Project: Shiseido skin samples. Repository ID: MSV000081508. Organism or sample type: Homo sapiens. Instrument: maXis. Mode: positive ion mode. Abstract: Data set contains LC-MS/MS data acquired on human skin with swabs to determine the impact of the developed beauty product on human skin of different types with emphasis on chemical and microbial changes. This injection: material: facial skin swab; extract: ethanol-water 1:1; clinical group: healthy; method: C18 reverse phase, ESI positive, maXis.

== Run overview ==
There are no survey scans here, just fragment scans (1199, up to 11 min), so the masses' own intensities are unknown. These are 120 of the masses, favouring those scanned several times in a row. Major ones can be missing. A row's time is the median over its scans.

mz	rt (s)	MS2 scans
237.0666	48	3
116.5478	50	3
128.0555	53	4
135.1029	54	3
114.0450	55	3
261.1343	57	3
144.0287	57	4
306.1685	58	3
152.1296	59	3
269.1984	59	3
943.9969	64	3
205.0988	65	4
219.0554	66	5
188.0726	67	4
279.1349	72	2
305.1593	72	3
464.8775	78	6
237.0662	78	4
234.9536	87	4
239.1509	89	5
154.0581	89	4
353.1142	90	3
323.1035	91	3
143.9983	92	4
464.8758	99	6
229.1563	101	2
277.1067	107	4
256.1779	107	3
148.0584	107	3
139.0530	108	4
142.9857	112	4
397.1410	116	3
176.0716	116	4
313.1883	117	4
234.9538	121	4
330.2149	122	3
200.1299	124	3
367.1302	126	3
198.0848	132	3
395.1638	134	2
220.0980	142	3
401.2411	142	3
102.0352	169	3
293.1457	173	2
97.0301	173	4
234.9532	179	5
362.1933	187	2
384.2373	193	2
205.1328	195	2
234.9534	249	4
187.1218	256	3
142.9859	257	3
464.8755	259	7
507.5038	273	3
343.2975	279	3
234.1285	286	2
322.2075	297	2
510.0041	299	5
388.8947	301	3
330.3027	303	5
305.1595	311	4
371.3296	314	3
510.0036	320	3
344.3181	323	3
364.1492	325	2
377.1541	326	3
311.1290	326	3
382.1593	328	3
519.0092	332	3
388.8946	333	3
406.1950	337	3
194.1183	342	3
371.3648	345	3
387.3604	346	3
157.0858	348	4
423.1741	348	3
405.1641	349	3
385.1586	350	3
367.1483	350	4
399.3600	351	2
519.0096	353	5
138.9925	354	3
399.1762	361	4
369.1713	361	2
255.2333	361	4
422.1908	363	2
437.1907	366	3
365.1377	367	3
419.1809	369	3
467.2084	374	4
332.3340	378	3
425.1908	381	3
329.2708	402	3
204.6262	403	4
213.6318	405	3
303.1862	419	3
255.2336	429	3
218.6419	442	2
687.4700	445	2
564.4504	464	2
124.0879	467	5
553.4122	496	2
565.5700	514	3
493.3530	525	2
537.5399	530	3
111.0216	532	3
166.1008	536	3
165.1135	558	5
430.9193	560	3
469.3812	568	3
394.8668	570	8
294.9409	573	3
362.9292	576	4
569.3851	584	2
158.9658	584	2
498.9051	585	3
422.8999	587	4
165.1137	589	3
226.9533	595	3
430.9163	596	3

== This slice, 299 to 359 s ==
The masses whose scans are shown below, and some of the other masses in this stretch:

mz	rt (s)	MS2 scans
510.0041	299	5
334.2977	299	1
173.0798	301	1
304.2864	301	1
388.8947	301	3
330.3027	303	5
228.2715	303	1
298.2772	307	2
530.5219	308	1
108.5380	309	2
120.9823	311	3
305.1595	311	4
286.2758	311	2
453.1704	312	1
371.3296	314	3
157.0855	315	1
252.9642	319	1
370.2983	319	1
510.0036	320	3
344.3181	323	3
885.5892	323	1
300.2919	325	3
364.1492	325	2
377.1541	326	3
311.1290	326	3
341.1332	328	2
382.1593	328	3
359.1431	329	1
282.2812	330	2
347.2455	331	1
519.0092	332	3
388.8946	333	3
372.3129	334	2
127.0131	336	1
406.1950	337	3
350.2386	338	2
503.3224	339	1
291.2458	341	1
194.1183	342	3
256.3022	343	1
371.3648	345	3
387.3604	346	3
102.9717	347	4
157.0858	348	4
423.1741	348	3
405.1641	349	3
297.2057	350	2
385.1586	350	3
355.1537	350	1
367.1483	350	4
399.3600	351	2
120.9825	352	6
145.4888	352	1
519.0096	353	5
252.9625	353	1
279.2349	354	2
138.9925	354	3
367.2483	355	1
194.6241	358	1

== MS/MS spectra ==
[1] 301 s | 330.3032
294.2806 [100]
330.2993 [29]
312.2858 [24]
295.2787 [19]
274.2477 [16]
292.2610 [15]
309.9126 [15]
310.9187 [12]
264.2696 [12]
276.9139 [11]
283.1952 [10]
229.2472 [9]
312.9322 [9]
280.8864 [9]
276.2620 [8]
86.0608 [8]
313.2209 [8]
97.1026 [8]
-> Tentative composition C19H40NO3+. A better scan would help confirm this.
Assigned peaks: 86.0608 C4H8NO+ | 97.1026 C7H13+ | 264.2696 C18H34N+ | 294.2806 C19H36NO+ loss of 2 H2O | 330.2993 C19H40NO3+ precursor

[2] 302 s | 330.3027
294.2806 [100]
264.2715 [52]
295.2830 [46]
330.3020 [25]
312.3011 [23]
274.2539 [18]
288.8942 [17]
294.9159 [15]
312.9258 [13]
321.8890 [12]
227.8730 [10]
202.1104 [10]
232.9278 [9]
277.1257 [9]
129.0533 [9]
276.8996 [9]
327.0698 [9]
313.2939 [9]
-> Tentative composition C19H40NO3+. A better scan would help confirm this.
Assigned peaks: 129.0533 C6H9O3+ | 264.2715 C18H34N+ | 294.2806 C19H36NO+ loss of 2 H2O | 330.3020 C19H40NO3+ precursor

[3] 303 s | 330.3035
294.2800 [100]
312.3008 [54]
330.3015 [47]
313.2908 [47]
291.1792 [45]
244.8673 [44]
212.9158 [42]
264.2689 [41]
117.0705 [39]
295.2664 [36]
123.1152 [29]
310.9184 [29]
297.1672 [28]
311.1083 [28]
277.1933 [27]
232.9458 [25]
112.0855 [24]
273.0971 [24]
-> Tentative composition C19H40NO3+. A better scan would help confirm this. Much of the strong signal is not assigned to this ion.

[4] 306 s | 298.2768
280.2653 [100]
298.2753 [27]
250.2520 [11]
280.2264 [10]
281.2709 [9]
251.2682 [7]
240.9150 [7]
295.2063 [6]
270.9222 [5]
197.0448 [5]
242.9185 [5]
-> Tentative composition C18H36NO2+.
Assigned peaks: 250.2520 C17H32N+ loss of CH4O2 | 280.2653 C18H34NO+ loss of H2O | 298.2753 C18H36NO2+ precursor

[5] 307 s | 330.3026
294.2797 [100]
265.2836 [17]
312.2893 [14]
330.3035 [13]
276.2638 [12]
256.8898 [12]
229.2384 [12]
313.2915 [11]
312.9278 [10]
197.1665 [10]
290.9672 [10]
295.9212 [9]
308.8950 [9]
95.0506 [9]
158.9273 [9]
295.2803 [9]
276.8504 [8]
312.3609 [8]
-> Tentative composition C19H40NO3+.
Assigned peaks: 95.0506 C6H7O+ | 294.2797 C19H36NO+ loss of 2 H2O | 312.2893 C19H38NO2+ loss of H2O | 330.3035 C19H40NO3+ precursor

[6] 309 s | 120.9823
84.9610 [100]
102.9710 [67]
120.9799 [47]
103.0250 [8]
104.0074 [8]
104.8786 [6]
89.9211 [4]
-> Reads as inorganic or metal-containing ion. A better scan would help confirm this.

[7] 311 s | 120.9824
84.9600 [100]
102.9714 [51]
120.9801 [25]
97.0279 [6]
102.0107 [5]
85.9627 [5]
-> Reads as inorganic or metal-containing ion. A better scan would help confirm this.

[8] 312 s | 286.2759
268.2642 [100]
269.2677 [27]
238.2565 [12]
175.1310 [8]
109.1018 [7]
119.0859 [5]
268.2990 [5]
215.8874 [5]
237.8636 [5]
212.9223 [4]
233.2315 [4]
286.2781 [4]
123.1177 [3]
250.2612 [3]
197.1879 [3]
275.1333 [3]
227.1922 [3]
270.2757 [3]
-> Ion formula C17H36NO2+; adduct and structure open. A better scan would help confirm this.
Assigned peaks: 109.1018 C8H13+ | 119.0859 C9H11+ | 268.2642 C17H34NO+ loss of H2O

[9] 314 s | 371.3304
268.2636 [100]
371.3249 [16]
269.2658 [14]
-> Tentative composition C21H43N2O3+.
Assigned peaks: 268.2636 C17H34NO+ | 371.3249 C21H43N2O3+ precursor

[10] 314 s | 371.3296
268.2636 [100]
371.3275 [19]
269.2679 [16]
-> Tentative composition C21H43N2O3+.
Assigned peaks: 268.2636 C17H34NO+ | 371.3275 C21H43N2O3+ precursor

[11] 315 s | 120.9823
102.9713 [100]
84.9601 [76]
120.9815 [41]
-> Reads as inorganic or metal-containing ion. A better scan would help confirm this.

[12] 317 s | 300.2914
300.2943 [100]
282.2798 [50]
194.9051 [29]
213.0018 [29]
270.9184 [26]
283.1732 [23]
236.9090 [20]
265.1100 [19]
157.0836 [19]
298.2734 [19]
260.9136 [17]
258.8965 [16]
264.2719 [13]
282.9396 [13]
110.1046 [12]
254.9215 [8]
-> Neutral losses: H2O to 282.2798, 2 H2O to 264.2719.

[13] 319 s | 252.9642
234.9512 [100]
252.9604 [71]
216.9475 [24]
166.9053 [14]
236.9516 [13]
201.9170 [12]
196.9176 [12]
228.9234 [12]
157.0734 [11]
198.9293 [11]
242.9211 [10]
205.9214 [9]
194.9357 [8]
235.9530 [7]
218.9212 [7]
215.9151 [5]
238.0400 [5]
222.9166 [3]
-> Reads as inorganic or metal-containing ion.

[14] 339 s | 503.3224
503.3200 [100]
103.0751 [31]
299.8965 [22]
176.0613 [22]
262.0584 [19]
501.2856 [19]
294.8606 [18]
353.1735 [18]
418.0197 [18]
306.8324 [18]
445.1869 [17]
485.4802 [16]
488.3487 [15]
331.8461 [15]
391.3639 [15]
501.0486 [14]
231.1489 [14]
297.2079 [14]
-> Tentative composition C24H48NaO9+. This ion alone may not settle the call. Much of the strong signal is not assigned to this ion.

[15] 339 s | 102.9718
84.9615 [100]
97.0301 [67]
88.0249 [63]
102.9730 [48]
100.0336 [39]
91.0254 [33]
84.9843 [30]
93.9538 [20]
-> Neutral losses: H2O to 84.9615.

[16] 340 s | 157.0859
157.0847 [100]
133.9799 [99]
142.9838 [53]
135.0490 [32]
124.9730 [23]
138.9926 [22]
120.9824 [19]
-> Reads as inorganic or metal-containing ion.

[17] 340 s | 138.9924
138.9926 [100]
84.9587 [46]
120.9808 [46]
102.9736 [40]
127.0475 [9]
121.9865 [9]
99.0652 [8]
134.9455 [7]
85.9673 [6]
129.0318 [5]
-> Likely calcium adduct ion: CaCH7O5+.

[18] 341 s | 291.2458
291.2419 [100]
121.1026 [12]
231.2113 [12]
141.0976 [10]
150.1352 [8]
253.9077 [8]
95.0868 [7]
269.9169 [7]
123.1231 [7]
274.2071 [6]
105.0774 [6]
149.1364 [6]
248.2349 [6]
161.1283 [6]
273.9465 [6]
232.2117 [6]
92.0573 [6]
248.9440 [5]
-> Small ions: 121.1026 C9H13+, 95.0868 C7H11+.

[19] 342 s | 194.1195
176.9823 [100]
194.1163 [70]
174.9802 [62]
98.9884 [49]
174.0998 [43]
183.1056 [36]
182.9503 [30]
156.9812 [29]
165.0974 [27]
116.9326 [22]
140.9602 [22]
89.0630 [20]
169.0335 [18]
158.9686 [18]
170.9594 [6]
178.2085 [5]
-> Tentative composition C11H16NO2+. A better scan would help confirm this. Much of the strong signal is not assigned to this ion.

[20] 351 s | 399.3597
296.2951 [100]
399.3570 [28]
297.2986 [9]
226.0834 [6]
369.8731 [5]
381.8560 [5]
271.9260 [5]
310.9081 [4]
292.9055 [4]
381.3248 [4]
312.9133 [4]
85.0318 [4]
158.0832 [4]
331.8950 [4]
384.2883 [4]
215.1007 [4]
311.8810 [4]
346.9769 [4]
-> C23H47N2O3+; most likely C23H46N2O3 as [M+H]+. No structure assigned.
Assigned peaks: 296.2951 C19H38NO+ | 399.3570 C23H47N2O3+ precursor
Candidates for C23H46N2O3 [M+H]+, with the chance of each: pendecamaine, CCCCCCCCCCCCCCCC(=O)NCCC[N+](C)(C)CC(=O)[O-]: 0.49 | other: 0.51

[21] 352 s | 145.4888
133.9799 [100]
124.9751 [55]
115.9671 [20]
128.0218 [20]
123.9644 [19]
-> Reads as inorganic or metal-containing ion. A better scan would help confirm this.

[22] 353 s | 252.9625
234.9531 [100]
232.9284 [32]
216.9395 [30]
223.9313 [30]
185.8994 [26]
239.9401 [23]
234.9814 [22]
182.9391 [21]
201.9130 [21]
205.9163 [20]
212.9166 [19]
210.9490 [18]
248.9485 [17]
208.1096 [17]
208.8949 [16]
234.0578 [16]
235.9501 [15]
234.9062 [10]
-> Reads as inorganic or metal-containing ion. A better scan would help confirm this.

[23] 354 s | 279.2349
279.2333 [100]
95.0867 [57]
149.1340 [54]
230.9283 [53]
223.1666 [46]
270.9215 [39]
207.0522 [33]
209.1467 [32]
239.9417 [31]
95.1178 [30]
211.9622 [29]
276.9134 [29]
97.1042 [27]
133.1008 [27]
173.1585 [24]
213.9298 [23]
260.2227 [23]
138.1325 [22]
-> Tentative composition C18H31O2+. A better scan would help confirm this. Much of the strong signal is not assigned to this ion.

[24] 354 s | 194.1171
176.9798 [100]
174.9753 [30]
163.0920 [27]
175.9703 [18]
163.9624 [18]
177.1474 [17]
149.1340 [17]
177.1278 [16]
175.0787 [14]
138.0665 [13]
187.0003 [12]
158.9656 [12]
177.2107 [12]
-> Reads as inorganic or metal-containing ion. A better scan would help confirm this.

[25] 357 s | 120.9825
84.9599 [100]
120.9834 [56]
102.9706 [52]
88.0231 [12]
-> Reads as inorganic or metal-containing ion. A better scan would help confirm this.

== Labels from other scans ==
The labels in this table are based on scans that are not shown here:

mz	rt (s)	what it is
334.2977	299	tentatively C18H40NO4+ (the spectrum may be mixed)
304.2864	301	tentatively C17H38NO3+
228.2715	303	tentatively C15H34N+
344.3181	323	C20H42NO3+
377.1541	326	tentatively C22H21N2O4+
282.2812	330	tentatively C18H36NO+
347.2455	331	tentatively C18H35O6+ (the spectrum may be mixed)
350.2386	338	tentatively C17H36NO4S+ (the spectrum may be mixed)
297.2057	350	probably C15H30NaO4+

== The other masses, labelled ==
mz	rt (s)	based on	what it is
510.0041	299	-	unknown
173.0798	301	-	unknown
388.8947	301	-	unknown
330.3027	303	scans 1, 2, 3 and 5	tentatively C19H40NO3+
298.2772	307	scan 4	tentatively C18H36NO2+
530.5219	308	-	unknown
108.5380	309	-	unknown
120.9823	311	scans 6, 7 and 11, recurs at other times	probably an inorganic or metal-containing ion (perhaps background, or a peak's tail)
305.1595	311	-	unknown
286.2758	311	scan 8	probably C17H36NO2+
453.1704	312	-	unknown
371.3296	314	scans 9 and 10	tentatively C21H43N2O3+
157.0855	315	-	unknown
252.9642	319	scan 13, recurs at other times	probably an inorganic or metal-containing ion (perhaps background, or a peak's tail)
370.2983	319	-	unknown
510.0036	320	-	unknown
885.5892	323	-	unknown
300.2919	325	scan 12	unknown
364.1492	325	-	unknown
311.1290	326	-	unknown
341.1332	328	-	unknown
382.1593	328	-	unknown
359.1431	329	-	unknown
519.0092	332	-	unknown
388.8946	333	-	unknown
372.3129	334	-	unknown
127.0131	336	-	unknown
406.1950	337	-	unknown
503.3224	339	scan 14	tentatively C24H48NaO9+ (the spectrum may be mixed)
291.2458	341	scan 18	unknown
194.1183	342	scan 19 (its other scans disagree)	tentatively C11H16NO2+ (the spectrum may be mixed)
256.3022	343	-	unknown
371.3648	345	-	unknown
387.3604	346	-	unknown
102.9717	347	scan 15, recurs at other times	unknown (perhaps background, or a peak's tail)
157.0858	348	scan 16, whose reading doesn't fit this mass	unknown
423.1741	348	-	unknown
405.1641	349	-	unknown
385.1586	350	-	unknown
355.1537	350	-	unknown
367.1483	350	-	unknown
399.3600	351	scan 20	probably C23H46N2O3 [M+H]+
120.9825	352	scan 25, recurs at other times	probably an inorganic or metal-containing ion (perhaps background, or a peak's tail)
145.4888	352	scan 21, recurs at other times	probably an inorganic or metal-containing ion (perhaps background, or a peak's tail)
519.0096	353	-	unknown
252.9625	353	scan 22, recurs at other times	probably an inorganic or metal-containing ion (perhaps background, or a peak's tail)
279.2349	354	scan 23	tentatively C18H31O2+ (the spectrum may be mixed)
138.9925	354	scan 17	probably a calcium adduct ion
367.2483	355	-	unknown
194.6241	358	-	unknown